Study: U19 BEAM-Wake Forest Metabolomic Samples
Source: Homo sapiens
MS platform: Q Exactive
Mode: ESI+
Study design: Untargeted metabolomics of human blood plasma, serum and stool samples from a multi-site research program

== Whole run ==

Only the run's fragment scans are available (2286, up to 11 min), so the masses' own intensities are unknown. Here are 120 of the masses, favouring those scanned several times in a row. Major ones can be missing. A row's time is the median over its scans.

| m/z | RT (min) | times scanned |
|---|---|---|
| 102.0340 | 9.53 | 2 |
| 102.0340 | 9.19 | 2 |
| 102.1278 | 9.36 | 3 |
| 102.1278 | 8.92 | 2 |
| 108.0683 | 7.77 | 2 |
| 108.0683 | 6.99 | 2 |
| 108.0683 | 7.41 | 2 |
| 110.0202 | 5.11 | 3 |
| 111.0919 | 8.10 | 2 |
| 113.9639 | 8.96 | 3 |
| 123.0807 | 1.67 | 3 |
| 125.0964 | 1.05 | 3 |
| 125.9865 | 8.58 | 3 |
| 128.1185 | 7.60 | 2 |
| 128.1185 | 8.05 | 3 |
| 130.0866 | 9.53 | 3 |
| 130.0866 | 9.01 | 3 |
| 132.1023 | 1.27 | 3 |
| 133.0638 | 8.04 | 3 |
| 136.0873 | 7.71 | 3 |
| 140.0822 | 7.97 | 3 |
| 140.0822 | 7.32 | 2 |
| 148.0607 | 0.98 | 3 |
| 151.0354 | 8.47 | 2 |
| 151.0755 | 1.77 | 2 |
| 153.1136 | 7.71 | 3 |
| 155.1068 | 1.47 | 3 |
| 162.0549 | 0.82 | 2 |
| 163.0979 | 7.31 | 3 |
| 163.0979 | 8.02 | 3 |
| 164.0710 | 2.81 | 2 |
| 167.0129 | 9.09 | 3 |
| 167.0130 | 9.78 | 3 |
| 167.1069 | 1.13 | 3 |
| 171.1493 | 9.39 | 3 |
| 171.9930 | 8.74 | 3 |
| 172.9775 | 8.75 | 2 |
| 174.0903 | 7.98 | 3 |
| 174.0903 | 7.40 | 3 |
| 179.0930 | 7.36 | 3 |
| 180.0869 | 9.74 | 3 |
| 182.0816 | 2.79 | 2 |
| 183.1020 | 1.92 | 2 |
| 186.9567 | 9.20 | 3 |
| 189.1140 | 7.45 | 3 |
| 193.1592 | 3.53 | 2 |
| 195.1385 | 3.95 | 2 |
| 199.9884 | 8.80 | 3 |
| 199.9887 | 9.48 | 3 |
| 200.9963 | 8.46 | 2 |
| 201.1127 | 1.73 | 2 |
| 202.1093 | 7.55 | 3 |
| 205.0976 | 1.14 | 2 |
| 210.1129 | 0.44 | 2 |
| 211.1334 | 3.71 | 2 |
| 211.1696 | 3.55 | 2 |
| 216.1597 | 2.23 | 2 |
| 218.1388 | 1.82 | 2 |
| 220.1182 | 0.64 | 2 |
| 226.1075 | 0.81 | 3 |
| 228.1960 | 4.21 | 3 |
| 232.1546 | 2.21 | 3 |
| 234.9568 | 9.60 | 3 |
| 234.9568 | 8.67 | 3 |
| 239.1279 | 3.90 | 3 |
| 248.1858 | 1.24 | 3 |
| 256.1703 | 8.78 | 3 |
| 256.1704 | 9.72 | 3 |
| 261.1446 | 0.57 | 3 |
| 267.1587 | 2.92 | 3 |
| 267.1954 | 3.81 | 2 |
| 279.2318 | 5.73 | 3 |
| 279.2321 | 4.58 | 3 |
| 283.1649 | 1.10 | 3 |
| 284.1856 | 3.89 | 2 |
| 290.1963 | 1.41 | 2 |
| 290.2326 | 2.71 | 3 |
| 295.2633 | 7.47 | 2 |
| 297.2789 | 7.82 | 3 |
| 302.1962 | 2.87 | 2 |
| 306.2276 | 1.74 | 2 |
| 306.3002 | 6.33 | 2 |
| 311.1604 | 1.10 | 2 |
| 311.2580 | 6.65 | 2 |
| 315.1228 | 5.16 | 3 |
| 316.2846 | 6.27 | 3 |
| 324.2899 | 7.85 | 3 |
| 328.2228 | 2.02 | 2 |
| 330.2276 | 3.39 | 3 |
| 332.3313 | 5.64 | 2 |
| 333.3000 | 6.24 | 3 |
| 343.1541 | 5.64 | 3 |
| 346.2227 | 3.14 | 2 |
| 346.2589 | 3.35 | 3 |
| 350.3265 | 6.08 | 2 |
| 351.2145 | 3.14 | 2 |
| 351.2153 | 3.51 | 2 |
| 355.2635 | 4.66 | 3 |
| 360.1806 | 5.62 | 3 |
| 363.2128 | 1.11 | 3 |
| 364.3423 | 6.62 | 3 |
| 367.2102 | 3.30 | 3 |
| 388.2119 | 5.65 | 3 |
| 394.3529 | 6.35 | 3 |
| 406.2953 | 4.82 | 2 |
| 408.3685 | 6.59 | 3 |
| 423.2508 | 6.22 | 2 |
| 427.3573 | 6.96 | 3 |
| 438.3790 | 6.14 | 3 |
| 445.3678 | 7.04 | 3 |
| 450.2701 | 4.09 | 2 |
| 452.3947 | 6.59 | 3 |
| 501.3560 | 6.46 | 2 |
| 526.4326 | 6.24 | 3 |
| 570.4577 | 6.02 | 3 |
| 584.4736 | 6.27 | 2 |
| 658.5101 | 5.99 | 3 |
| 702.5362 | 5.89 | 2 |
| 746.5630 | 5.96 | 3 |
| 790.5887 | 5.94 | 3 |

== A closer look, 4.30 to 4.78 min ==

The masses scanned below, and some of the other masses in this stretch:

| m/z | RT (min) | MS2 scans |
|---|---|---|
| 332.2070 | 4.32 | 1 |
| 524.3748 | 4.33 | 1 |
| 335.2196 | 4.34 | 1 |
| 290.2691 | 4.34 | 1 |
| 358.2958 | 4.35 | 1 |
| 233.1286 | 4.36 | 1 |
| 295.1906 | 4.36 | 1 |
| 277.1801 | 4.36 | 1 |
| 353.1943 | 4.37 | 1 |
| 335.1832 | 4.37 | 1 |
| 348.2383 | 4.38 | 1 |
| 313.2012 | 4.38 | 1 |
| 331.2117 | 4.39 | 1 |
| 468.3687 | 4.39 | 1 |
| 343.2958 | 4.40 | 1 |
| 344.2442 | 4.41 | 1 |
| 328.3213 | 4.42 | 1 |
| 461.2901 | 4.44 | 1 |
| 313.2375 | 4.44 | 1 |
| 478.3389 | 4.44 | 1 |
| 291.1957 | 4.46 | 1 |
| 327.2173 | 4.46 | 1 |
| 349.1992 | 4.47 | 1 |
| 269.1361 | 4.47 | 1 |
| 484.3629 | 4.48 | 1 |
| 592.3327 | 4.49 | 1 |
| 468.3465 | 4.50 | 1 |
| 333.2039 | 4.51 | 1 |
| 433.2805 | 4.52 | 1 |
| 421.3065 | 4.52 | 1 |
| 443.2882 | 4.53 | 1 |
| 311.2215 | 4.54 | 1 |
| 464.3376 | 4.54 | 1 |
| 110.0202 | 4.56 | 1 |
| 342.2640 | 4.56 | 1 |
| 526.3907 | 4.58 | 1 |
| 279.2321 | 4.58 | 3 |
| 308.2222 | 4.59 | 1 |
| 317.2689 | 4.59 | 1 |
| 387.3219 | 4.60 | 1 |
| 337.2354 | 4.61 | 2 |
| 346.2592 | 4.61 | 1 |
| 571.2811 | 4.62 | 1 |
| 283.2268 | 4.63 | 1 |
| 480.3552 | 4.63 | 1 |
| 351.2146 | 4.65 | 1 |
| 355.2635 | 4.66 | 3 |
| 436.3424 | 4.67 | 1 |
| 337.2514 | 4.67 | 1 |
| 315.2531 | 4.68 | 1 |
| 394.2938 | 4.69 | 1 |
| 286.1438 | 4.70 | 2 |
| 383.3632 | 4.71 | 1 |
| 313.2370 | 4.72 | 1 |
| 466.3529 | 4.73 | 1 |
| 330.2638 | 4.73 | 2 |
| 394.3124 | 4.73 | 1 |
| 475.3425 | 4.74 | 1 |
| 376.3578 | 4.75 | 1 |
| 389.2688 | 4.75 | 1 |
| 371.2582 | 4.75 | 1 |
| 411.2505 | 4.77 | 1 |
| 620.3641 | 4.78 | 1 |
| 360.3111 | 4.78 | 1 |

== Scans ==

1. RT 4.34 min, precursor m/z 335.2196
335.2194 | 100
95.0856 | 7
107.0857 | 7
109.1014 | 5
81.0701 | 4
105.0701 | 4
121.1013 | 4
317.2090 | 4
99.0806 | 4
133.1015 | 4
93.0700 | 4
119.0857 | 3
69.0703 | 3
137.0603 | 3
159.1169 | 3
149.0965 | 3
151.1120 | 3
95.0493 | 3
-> The ion is C18H32NaO4+. Another ion of the same compound would help confirm this.
Peaks:
  335.2194 C18H32NaO4+ (precursor)
  317.2090 C18H30NaO3+ loss of H2O
  159.1169 C12H15+
  151.1120 C10H15O+
  149.0965 C10H13O+
  137.0603 C8H9O2+
  133.1015 C10H13+
  119.0857 C9H11+
  109.1014 C8H13+
  107.0857 C8H11+
  105.0701 C8H9+
  99.0806 C6H11O+
  95.0856 C7H11+
  95.0493 C6H7O+
  93.0700 C7H9+
  81.0701 C6H9+
  69.0703 C5H9+

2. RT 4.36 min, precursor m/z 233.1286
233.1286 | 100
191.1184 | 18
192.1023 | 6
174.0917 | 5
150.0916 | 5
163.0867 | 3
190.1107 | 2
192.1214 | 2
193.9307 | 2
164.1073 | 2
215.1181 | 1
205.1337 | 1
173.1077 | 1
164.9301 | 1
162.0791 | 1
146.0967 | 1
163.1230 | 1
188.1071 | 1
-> The ion is C13H17N2O2+.
Peaks:
  233.1286 C13H17N2O2+ (precursor)
  215.1181 C13H15N2O+ loss of H2O
  205.1337 C12H17N2O+ loss of CO
  192.1023 C11H14NO2+ loss of C2H3N
  191.1184 C11H15N2O+ loss of C2H2O
  190.1107 C11H14N2O+•
  174.0917 C11H12NO+ loss of C2H5NO
  173.1077 C11H13N2+ loss of C2H4O2
  164.1073 C10H14NO+ loss of C3H3NO
  163.1230 C10H15N2+ loss of C3H2O2
  163.0867 C9H11N2O+ loss of C4H6O
  150.0916 C9H12NO+ loss of C4H5NO
  146.0967 C10H12N+ loss of C3H5NO2

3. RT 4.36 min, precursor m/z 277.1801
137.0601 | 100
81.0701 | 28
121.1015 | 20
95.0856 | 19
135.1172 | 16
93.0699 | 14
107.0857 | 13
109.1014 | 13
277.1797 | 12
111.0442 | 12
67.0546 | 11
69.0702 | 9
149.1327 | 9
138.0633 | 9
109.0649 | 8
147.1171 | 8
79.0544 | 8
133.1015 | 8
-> The ion is C17H25O3+.
Peaks:
  277.1797 C17H25O3+ (precursor)
  149.1327 C11H17+
  147.1171 C11H15+
  137.0601 C8H9O2+
  135.1172 C10H15+
  133.1015 C10H13+
  111.0442 C6H7O2+
  109.1014 C8H13+
  109.0649 C7H9O+
  107.0857 C8H11+
  95.0856 C7H11+
  93.0699 C7H9+
  81.0701 C6H9+
  79.0544 C6H7+
  69.0702 C5H9+
  67.0546 C5H7+

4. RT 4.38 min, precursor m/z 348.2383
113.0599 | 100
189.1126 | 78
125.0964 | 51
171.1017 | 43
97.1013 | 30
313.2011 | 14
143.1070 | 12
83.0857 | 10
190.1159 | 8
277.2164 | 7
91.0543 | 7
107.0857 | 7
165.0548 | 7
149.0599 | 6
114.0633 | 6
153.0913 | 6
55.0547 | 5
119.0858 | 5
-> C17H34NO6+; most likely C17H30O6 as [M+NH4]+. No structure assigned.
Peaks:
  313.2011 C17H29O5+ loss of H2O + NH3
  189.1126 C9H17O4+
  171.1017 C9H15O3+
  165.0548 C9H9O3+
  153.0913 C9H13O2+
  149.0599 C9H9O2+
  143.1070 C8H15O2+
  125.0964 C8H13O+
  119.0858 C9H11+
  113.0599 C6H9O2+
  107.0857 C8H11+
  97.1013 C7H13+
  91.0543 C7H7+
  83.0857 C6H11+
  55.0547 C4H7+

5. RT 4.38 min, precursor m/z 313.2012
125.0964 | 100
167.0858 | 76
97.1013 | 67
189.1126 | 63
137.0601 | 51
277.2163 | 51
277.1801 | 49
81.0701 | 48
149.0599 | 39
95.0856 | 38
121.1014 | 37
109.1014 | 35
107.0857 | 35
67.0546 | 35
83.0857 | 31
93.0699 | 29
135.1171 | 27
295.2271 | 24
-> Elutes with scan 4, and the two masses fit one molecule, C17H30O6, as [M+NH4]+ there and [M+H-H2O]+ here. The ion is then C17H29O5+.
Peaks:
  277.1801 C17H25O3+ loss of 2 H2O
  189.1126 C9H17O4+
  167.0858 C13H11+
  149.0599 C9H9O2+
  137.0601 C8H9O2+
  135.1171 C10H15+
  125.0964 C8H13O+
  109.1014 C8H13+
  107.0857 C8H11+
  97.1013 C7H13+
  95.0856 C7H11+
  93.0699 C7H9+
  83.0857 C6H11+
  81.0701 C6H9+
  67.0546 C5H7+

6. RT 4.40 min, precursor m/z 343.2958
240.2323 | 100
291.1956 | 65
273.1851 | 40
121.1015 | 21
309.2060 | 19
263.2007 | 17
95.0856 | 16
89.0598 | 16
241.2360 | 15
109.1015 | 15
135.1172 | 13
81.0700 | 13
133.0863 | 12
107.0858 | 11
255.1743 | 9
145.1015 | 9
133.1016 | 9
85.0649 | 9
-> The ion is C19H39N2O3+.
Peaks:
  240.2323 C15H30NO+
  145.1015 C11H13+
  135.1172 C10H15+
  133.1016 C10H13+
  109.1015 C8H13+
  107.0858 C8H11+
  95.0856 C7H11+
  85.0649 C5H9O+
  81.0700 C6H9+

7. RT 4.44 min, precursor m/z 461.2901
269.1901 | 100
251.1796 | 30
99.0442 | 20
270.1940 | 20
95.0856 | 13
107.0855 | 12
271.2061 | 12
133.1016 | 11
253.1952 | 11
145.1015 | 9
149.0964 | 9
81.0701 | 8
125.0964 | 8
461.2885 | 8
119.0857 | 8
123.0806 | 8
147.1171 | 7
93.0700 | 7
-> Best ion formula, uncertain: C27H41O6+. Likely class: Steroids and steroid derivatives.
Peaks:
  461.2885 C27H41O6+ (precursor)
  271.2061 C19H27O+
  269.1901 C19H25O+
  253.1952 C19H25+
  251.1796 C19H23+
  149.0964 C10H13O+
  147.1171 C11H15+
  145.1015 C11H13+
  133.1016 C10H13+
  125.0964 C8H13O+
  123.0806 C8H11O+
  119.0857 C9H11+
  107.0855 C8H11+
  99.0442 C5H7O2+
  95.0856 C7H11+
  93.0700 C7H9+
  81.0701 C6H9+

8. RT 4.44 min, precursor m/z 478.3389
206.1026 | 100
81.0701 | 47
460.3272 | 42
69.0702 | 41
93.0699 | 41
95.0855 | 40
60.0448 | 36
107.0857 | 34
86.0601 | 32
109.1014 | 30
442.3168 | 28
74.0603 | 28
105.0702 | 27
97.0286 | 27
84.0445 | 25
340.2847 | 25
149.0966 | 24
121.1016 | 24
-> Best ion formula, uncertain: C24H48NO8+. This scan alone may not settle the call.
Peaks:
  460.3272 C24H46NO7+ loss of H2O
  442.3168 C24H44NO6+ loss of 2 H2O
  340.2847 C20H38NO3+
  206.1026 C8H16NO5+
  149.0966 C10H13O+
  109.1014 C8H13+
  107.0857 C8H11+
  105.0702 C8H9+
  97.0286 C5H5O2+
  95.0855 C7H11+
  93.0699 C7H9+
  86.0601 C4H8NO+
  84.0445 C4H6NO+
  81.0701 C6H9+
  74.0603 C3H8NO+
  69.0702 C5H9+
  60.0448 C2H6NO+

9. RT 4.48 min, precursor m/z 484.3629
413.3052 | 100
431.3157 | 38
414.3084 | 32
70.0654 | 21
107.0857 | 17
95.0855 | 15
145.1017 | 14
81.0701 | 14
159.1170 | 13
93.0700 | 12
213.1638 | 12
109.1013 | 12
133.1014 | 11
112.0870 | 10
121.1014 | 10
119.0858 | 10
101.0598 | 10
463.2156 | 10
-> The ion is C27H50NO6+.
Peaks:
  431.3157 C27H43O4+ loss of 2 H2O + NH3
  413.3052 C27H41O3+
  213.1638 C16H21+
  159.1170 C12H15+
  145.1017 C11H13+
  133.1014 C10H13+
  119.0858 C9H11+
  109.1013 C8H13+
  107.0857 C8H11+
  101.0598 C5H9O2+
  95.0855 C7H11+
  93.0700 C7H9+
  81.0701 C6H9+

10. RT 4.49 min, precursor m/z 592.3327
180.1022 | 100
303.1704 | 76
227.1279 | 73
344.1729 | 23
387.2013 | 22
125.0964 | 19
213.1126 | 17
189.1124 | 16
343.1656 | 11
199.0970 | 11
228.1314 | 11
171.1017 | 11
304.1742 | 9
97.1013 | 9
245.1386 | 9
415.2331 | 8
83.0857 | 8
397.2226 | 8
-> The ion is C28H50NO12+.
Peaks:
  415.2331 C21H35O8+
  397.2226 C21H33O7+
  387.2013 C19H31O8+
  245.1386 C12H21O5+
  227.1279 C12H19O4+
  213.1126 C11H17O4+
  199.0970 C10H15O4+
  189.1124 C9H17O4+
  180.1022 C10H14NO2+
  171.1017 C9H15O3+
  125.0964 C8H13O+
  97.1013 C7H13+
  83.0857 C6H11+

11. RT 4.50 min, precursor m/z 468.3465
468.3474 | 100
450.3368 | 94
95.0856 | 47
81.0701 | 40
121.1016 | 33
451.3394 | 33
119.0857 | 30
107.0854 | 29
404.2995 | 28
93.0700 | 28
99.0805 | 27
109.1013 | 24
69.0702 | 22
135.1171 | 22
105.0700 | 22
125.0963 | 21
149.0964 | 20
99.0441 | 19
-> The ion is C30H46NO3+.
Peaks:
  468.3474 C30H46NO3+ (precursor)
  450.3368 C30H44NO2+ loss of H2O
  149.0964 C10H13O+
  135.1171 C10H15+
  125.0963 C8H13O+
  119.0857 C9H11+
  109.1013 C8H13+
  107.0854 C8H11+
  105.0700 C8H9+
  99.0805 C6H11O+
  99.0441 C5H7O2+
  95.0856 C7H11+
  93.0700 C7H9+
  81.0701 C6H9+
  69.0702 C5H9+

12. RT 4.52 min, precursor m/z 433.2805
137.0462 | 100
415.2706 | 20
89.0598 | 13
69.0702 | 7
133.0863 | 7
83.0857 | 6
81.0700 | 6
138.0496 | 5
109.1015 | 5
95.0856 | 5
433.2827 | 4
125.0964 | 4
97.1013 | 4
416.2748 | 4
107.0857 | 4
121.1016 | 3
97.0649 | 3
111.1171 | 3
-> Best ion formula, uncertain: C23H37N4O4+.
Peaks:
  433.2827 C23H37N4O4+ (precursor)
  415.2706 C23H35N4O3+ loss of H2O
  137.0462 C5H5N4O+
  125.0964 C8H13O+
  109.1015 C8H13+
  97.1013 C7H13+
  95.0856 C7H11+
  83.0857 C6H11+
  81.0700 C6H9+
  69.0702 C5H9+

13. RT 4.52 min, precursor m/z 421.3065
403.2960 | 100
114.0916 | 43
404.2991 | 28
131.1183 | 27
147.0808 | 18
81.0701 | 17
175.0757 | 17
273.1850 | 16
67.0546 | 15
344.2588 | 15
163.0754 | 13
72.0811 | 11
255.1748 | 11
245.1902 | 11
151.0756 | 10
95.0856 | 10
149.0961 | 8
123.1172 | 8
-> C24H41N2O4+; most likely C24H40N2O4 as [M+H]+. No structure assigned.
Peaks:
  403.2960 C24H39N2O3+ loss of H2O
  344.2588 C22H34NO2+ loss of C2H7NO2
  273.1850 C18H25O2+
  245.1902 C17H25O+
  175.0757 C11H11O2+
  163.0754 C10H11O2+
  151.0756 C9H11O2+
  149.0961 C10H13O+
  147.0808 C10H11O+
  131.1183 C6H15N2O+
  123.1172 C9H15+
  114.0916 C6H12NO+
  95.0856 C7H11+
  81.0701 C6H9+
  72.0811 C4H10N+
  67.0546 C5H7+

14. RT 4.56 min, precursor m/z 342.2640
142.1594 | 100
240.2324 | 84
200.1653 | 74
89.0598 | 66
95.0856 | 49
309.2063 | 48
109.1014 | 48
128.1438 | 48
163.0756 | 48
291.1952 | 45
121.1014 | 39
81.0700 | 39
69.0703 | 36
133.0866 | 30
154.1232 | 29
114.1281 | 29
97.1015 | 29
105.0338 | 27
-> Best ion formula, uncertain: C19H36NO4+.
Peaks:
  240.2324 C15H30NO+
  200.1653 C11H22NO2+
  163.0756 C10H11O2+
  154.1232 C9H16NO+
  142.1594 C9H20N+
  128.1438 C8H18N+
  114.1281 C7H16N+
  109.1014 C8H13+
  105.0338 C7H5O+
  97.1015 C7H13+
  95.0856 C7H11+
  81.0700 C6H9+
  69.0703 C5H9+

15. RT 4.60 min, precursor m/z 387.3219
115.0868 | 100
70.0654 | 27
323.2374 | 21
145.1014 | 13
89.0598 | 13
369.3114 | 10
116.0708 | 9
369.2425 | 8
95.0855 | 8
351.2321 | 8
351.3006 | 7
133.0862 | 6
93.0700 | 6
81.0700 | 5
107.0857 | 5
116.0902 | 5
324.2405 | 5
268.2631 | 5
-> Tentatively 3-hydroxyhexadecanoyl ornithine, CCCCCCCCCCCCCC(O)CC(=O)NC(CCCN)C(=O)O or a related isomer (C21H42N2O4, [M+H]+). Likely class: Carboxylic acids and derivatives.
Peaks:
  369.3114 C21H41N2O3+ loss of H2O
  351.3006 C21H39N2O2+ loss of 2 H2O
  268.2631 C17H34NO+
  145.1014 C11H13+
  116.0708 C5H10NO2+
  115.0868 C5H11N2O+
  107.0857 C8H11+
  95.0855 C7H11+
  93.0700 C7H9+
  81.0700 C6H9+
  70.0654 C4H8N+
Ranked candidates for C21H42N2O4 [M+H]+:
  0.16 3-hydroxyhexadecanoyl ornithine, CCCCCCCCCCCCCC(O)CC(=O)NC(CCCN)C(=O)O
  0.84 not listed

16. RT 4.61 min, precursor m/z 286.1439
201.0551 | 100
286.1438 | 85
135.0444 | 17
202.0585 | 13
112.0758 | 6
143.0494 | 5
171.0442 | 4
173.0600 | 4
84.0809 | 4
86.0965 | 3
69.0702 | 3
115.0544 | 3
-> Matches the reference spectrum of Piperine. Formula C17H19NO3, ion [M+H]+, structure O=C(C=CC=Cc1ccc2c(c1)OCO2)N1CCCCC1.
Peaks:
  286.1438 C17H20NO3+ (precursor)
  201.0551 C12H9O3+ (piece *C(=O)C=CC=Cc1ccc2c(c1)OCO2)
  173.0600 C11H9O2+ (piece *C=CC=Cc1ccc2c(c1)OCO2)
  171.0442 C11H7O2+
  143.0494 C10H7O+
  135.0444 C8H7O2+
  115.0544 C9H7+
  112.0758 C6H10NO+ (piece *C(=O)N1CCCCC1)
  86.0965 C5H12N+ (piece *N1CCCCC1)
  84.0809 C5H10N+ tetrahydropyridinium (piperidine type)

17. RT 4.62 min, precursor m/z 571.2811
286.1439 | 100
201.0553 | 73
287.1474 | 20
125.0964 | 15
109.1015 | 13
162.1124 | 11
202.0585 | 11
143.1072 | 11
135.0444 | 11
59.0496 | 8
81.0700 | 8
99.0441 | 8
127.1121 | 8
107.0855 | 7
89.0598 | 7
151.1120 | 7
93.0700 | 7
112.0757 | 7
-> Appears at about the same time as scan 16, and together they fit one molecule, C17H19NO3, as [M+H]+ there and [2M+H]+ here. That would make the ion C34H39N2O6+.
Peaks:
  286.1439 C17H20NO3+
  201.0553 C12H9O3+
  162.1124 C7H16NO3+
  151.1120 C10H15O+
  143.1072 C8H15O2+
  135.0444 C8H7O2+
  127.1121 C8H15O+
  125.0964 C8H13O+
  112.0757 C6H10NO+
  109.1015 C8H13+
  107.0855 C8H11+
  99.0441 C5H7O2+
  93.0700 C7H9+
  81.0700 C6H9+
  59.0496 C3H7O+

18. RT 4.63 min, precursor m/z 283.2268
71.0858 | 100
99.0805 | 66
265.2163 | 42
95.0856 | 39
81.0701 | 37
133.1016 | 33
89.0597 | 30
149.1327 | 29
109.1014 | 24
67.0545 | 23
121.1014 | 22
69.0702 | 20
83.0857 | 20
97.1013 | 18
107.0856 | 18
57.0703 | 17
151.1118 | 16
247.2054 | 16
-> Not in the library, but it fragments like FA 18:2;O offset by -14.0157 = -CH2. So [M+H]+ of C17H30O3. Probably one CH2 fewer (demethylated form or lower homolog); the site is not known. The link is tentative.
Peaks:
  265.2163 C17H29O2+ loss of H2O
  247.2054 C17H27O+ loss of 2 H2O
  151.1118 C10H15O+
  149.1327 C11H17+
  133.1016 C10H13+
  109.1014 C8H13+
  107.0856 C8H11+
  99.0805 C6H11O+
  97.1013 C7H13+
  95.0856 C7H11+
  83.0857 C6H11+
  81.0701 C6H9+
  71.0858 C5H11+
  69.0702 C5H9+
  67.0545 C5H7+
  57.0703 C4H9+

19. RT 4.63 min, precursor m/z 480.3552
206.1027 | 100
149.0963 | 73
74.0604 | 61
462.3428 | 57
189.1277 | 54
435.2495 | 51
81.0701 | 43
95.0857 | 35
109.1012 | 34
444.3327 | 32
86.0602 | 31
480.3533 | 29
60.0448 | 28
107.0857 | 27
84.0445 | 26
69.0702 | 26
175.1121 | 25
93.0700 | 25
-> Fragments with one fitting formula: 149.0963 C10H13O+, 109.1012 C8H13+, 107.0857 C8H11+, 95.0857 C7H11+, 93.0700 C7H9+, 86.0602 C4H8NO+, 84.0445 C4H6NO+, 81.0701 C6H9+, 74.0604 C3H8NO+, 69.0702 C5H9+, 60.0448 C2H6NO+.

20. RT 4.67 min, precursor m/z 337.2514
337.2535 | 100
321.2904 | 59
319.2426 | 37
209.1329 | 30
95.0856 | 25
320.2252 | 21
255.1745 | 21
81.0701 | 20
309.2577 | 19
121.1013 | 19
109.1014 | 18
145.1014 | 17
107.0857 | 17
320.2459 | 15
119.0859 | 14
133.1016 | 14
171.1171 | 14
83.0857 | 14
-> Best ion formula, uncertain: C24H33O+. This scan alone may not settle the call.
Peaks:
  337.2535 C24H33O+ (precursor)
  319.2426 C24H31+ loss of H2O
  309.2577 C23H33+ loss of CO
  255.1745 C18H23O+ loss of C6H10
  209.1329 C16H17+
  171.1171 C13H15+
  145.1014 C11H13+
  133.1016 C10H13+
  119.0859 C9H11+
  109.1014 C8H13+
  107.0857 C8H11+
  95.0856 C7H11+
  83.0857 C6H11+
  81.0701 C6H9+

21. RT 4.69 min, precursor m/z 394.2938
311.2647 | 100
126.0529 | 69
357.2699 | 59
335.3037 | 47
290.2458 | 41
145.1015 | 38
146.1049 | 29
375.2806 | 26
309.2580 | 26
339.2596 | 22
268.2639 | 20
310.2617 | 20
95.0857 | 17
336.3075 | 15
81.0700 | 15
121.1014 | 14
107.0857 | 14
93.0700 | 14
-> Best ion formula, uncertain: C23H40NO4+. This scan alone may not settle the call. Much of the strong signal is not assigned to this ion.

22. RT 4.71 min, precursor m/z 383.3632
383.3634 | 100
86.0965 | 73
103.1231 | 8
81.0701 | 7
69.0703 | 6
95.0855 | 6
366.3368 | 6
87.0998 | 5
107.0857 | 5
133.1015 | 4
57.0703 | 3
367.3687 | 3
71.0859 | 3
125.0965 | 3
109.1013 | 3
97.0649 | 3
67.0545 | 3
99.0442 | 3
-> C23H47N2O2+; most likely C23H46N2O2 as [M+H]+. No structure assigned.
Peaks:
  383.3634 C23H47N2O2+ (precursor)
  366.3368 C23H44NO2+ loss of NH3
  133.1015 C10H13+
  125.0965 C8H13O+
  107.0857 C8H11+
  103.1231 C5H15N2+
  95.0855 C7H11+
  86.0965 C5H12N+
  81.0701 C6H9+
  71.0859 C5H11+
  69.0703 C5H9+
  57.0703 C4H9+

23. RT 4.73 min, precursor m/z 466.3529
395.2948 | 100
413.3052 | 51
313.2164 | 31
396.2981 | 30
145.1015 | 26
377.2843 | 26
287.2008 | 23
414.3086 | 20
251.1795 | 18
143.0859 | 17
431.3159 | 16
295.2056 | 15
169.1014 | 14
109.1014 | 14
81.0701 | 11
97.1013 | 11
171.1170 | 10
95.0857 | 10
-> C27H48NO5+; most likely C27H44O5 as [M+NH4]+. No structure assigned. Likely class: Steroids and steroid derivatives.
Peaks:
  431.3159 C27H43O4+ loss of H2O + NH3
  413.3052 C27H41O3+ loss of 2 H2O + NH3
  395.2948 C27H39O2+
  377.2843 C27H37O+
  251.1795 C19H23+
  171.1170 C13H15+
  169.1014 C13H13+
  145.1015 C11H13+
  143.0859 C11H11+
  109.1014 C8H13+
  97.1013 C7H13+
  95.0857 C7H11+
  81.0701 C6H9+
Ranked candidates for C27H44O5 [M+NH4]+:
  0.15 3alpha,12alpha-Dihydroxy-7-oxo-5beta-cholestan-26-oic acid, CC(CCCC(C)C1CCC2C3C(=O)CC4CC(O)CCC4(C)C3CC(O)C12C)C(=O)O
  0.04 CC1(C)CCC(C(C)(O)C2CCC3(O)C4=CCC5CC(O)C(O)CC5(C)C4CCC23C)O1
  0.81 not listed

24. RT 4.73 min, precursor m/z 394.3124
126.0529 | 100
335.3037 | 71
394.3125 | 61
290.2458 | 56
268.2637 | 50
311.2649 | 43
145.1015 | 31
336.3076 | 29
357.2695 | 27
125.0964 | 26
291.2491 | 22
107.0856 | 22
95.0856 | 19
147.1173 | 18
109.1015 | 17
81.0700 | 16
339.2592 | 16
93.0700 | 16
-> Fragments with one fitting formula: 147.1173 C11H15+, 145.1015 C11H13+, 125.0964 C8H13O+, 109.1015 C8H13+, 107.0856 C8H11+, 95.0856 C7H11+, 93.0700 C7H9+, 81.0700 C6H9+.

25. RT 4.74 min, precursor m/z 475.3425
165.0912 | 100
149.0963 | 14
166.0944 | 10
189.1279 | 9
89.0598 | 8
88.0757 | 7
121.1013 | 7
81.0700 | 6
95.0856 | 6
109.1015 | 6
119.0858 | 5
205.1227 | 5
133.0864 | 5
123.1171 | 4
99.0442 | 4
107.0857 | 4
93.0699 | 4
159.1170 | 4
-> The ion is C29H47O5+. Likely class: Prenol lipids.
Peaks:
  205.1227 C13H17O2+
  189.1279 C13H17O+
  165.0912 C10H13O2+
  149.0963 C10H13O+
  119.0858 C9H11+
  109.1015 C8H13+
  95.0856 C7H11+
  81.0700 C6H9+

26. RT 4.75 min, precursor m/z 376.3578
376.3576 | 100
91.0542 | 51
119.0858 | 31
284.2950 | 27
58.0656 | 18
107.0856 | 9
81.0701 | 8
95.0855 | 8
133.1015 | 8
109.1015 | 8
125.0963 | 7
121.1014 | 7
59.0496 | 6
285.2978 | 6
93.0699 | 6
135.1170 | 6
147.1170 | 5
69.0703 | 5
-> C25H46NO+; most likely C25H46NO as [M]+. No structure assigned.
Peaks:
  376.3576 C25H46NO+ (precursor)
  284.2950 C18H38NO+ loss of C7H8
  147.1170 C11H15+
  135.1170 C10H15+
  133.1015 C10H13+
  125.0963 C8H13O+
  119.0858 C9H11+
  109.1015 C8H13+
  107.0856 C8H11+
  95.0855 C7H11+
  93.0699 C7H9+
  91.0542 C7H7+
  81.0701 C6H9+
  69.0703 C5H9+
  59.0496 C3H7O+
  58.0656 C3H8N+
Ranked candidates for C25H46NO [M]+:
  0.17 C[N+](C)(CCCCCCCCCCCCCCCCO)Cc1ccccc1 (in silico)
  0.83 not listed

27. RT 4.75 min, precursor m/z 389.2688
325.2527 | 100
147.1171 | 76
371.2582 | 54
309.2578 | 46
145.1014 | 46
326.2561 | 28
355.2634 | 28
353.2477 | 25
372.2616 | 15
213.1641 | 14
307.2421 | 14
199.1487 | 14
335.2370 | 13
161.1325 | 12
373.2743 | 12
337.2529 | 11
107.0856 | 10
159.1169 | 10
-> The ion is C24H37O4+. Likely class: Steroids and steroid derivatives.
Peaks:
  371.2582 C24H35O3+ loss of H2O
  353.2477 C24H33O2+ loss of 2 H2O
  335.2370 C24H31O+ loss of 3 H2O
  325.2527 C23H33O+ loss of CH2O2 + H2O
  309.2578 C23H33+ loss of CH4O4
  307.2421 C23H31+
  213.1641 C16H21+
  199.1487 C15H19+
  161.1325 C12H17+
  159.1169 C12H15+
  147.1171 C11H15+
  145.1014 C11H13+
  107.0856 C8H11+

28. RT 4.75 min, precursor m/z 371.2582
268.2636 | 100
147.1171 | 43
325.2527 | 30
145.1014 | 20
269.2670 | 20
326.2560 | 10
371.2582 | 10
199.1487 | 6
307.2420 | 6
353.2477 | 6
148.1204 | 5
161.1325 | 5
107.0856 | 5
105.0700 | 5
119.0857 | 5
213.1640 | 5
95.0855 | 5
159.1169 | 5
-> The ion is C24H35O3+. Much of the strong signal is not assigned to this ion.

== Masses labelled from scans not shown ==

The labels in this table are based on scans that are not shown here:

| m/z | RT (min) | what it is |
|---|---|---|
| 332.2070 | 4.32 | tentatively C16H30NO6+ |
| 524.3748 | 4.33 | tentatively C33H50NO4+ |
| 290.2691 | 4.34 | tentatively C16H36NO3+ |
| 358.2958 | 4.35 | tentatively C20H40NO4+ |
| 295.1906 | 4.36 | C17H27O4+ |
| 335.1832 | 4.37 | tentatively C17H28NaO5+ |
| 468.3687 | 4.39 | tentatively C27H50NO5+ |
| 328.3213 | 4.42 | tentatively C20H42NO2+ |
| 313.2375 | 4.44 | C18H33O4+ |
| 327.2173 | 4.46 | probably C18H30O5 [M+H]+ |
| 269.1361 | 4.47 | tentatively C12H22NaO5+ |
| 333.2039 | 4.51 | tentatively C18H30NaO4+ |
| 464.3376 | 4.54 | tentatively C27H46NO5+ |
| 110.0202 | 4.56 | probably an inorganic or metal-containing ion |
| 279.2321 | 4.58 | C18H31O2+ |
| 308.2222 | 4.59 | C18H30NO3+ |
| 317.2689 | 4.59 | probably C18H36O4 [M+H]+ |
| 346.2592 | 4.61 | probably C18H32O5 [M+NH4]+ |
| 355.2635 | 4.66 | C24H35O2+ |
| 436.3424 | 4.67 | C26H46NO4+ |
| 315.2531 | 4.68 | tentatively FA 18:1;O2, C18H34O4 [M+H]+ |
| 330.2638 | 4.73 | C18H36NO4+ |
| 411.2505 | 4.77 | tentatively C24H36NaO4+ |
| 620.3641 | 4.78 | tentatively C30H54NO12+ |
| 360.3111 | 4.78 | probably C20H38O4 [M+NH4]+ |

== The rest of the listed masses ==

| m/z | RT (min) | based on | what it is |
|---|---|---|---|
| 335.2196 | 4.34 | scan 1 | probably C18H32NaO4+ |
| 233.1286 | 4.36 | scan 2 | C13H17N2O2+ |
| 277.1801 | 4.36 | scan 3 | C17H25O3+ |
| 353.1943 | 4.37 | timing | probably [M+Na]+ of the molecule that gives 348.2383 (C17H30O6) |
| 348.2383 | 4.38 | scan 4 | probably C17H30O6 [M+NH4]+ |
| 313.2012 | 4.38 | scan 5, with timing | probably [M+H-H2O]+ of the molecule that gives 348.2383 (C17H30O6) |
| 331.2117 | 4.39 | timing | probably [M+H]+ of the molecule that gives 348.2383 (C17H30O6) |
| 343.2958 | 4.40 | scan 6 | C19H39N2O3+ |
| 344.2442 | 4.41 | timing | probably [M+NH4]+ of the molecule that gives 327.2173 (C18H30O5) |
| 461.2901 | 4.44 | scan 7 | tentatively C27H41O6+ |
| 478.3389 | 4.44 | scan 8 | tentatively C24H48NO8+ |
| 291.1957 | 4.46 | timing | probably [M+H-2H2O]+ of the molecule that gives 327.2173 (C18H30O5) |
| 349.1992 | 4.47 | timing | probably [M+Na]+ of the molecule that gives 327.2173 (C18H30O5) |
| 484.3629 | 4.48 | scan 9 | C27H50NO6+ |
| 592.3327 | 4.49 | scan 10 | C28H50NO12+ |
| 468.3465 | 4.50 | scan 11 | C30H46NO3+ |
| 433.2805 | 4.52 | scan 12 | tentatively C23H37N4O4+ |
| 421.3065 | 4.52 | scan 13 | probably C24H40N2O4 [M+H]+ |
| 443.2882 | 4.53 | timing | probably [M+Na]+ of the molecule that gives 421.3065 (C24H40N2O4) |
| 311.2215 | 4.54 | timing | probably [M+H-H2O]+ of the molecule that gives 346.2592 (C18H32O5) |
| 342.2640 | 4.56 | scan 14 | tentatively C19H36NO4+ |
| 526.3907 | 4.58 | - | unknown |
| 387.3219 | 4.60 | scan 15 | tentatively 3-hydroxyhexadecanoyl ornithine or an isomer, C21H42N2O4 [M+H]+ |
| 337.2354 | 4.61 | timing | probably [M+Na]+ of the molecule that gives 315.2531 (tentatively FA 18:1;O2) |
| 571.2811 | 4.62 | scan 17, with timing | probably [2M+H]+ of the molecule that gives 286.1438 (putatively Piperine) |
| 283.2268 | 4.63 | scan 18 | probably C17H30O3 [M+H]+ |
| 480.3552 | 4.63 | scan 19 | unknown |
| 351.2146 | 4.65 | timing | probably [M+Na]+ of the molecule that gives 346.2592 (C18H32O5) |
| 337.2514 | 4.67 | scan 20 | tentatively C24H33O+ |
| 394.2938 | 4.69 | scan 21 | tentatively C23H40NO4+ (the spectrum may be mixed) |
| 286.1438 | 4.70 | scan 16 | putatively Piperine, C17H19NO3 [M+H]+ |
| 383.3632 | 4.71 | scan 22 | probably C23H46N2O2 [M+H]+ |
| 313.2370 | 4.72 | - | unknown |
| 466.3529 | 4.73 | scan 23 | probably C27H44O5 [M+NH4]+ |
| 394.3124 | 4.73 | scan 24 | unknown |
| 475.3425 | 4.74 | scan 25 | C29H47O5+ |
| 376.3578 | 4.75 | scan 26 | probably C25H46NO [M]+ |
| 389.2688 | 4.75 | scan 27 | C24H37O4+ |
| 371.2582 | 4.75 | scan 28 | probably C24H35O3+ (the spectrum may be mixed) |

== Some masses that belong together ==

- At 4.38 min, 4 masses probably come from one molecule, C17H30O6: 348.2383 [M+NH4]+, 331.2117 [M+H]+, 353.1943 [M+Na]+ and 313.2012 [M+H-H2O]+.
- At 4.46 min, 4 masses probably come from one molecule, C18H30O5: 327.2173 [M+H]+, 349.1992 [M+Na]+, 344.2442 [M+NH4]+ and 291.1957 [M+H-2H2O]+.
- At 4.52 min, 2 masses probably come from one molecule, C24H40N2O4: 421.3065 [M+H]+ and 443.2882 [M+Na]+.
- At 4.61 min, 3 masses probably come from one molecule, C18H32O5: 346.2592 [M+NH4]+, 351.2146 [M+Na]+ and 311.2215 [M+H-H2O]+.
- At 4.68 min, 2 masses probably come from one molecule, tentatively FA 18:1;O2 (C18H34O4): 315.2531 [M+H]+ and 337.2354 [M+Na]+.
- At 4.70 min, 2 masses probably come from one molecule, putatively Piperine (C17H19NO3): 286.1438 [M+H]+ and 571.2811 [2M+H]+.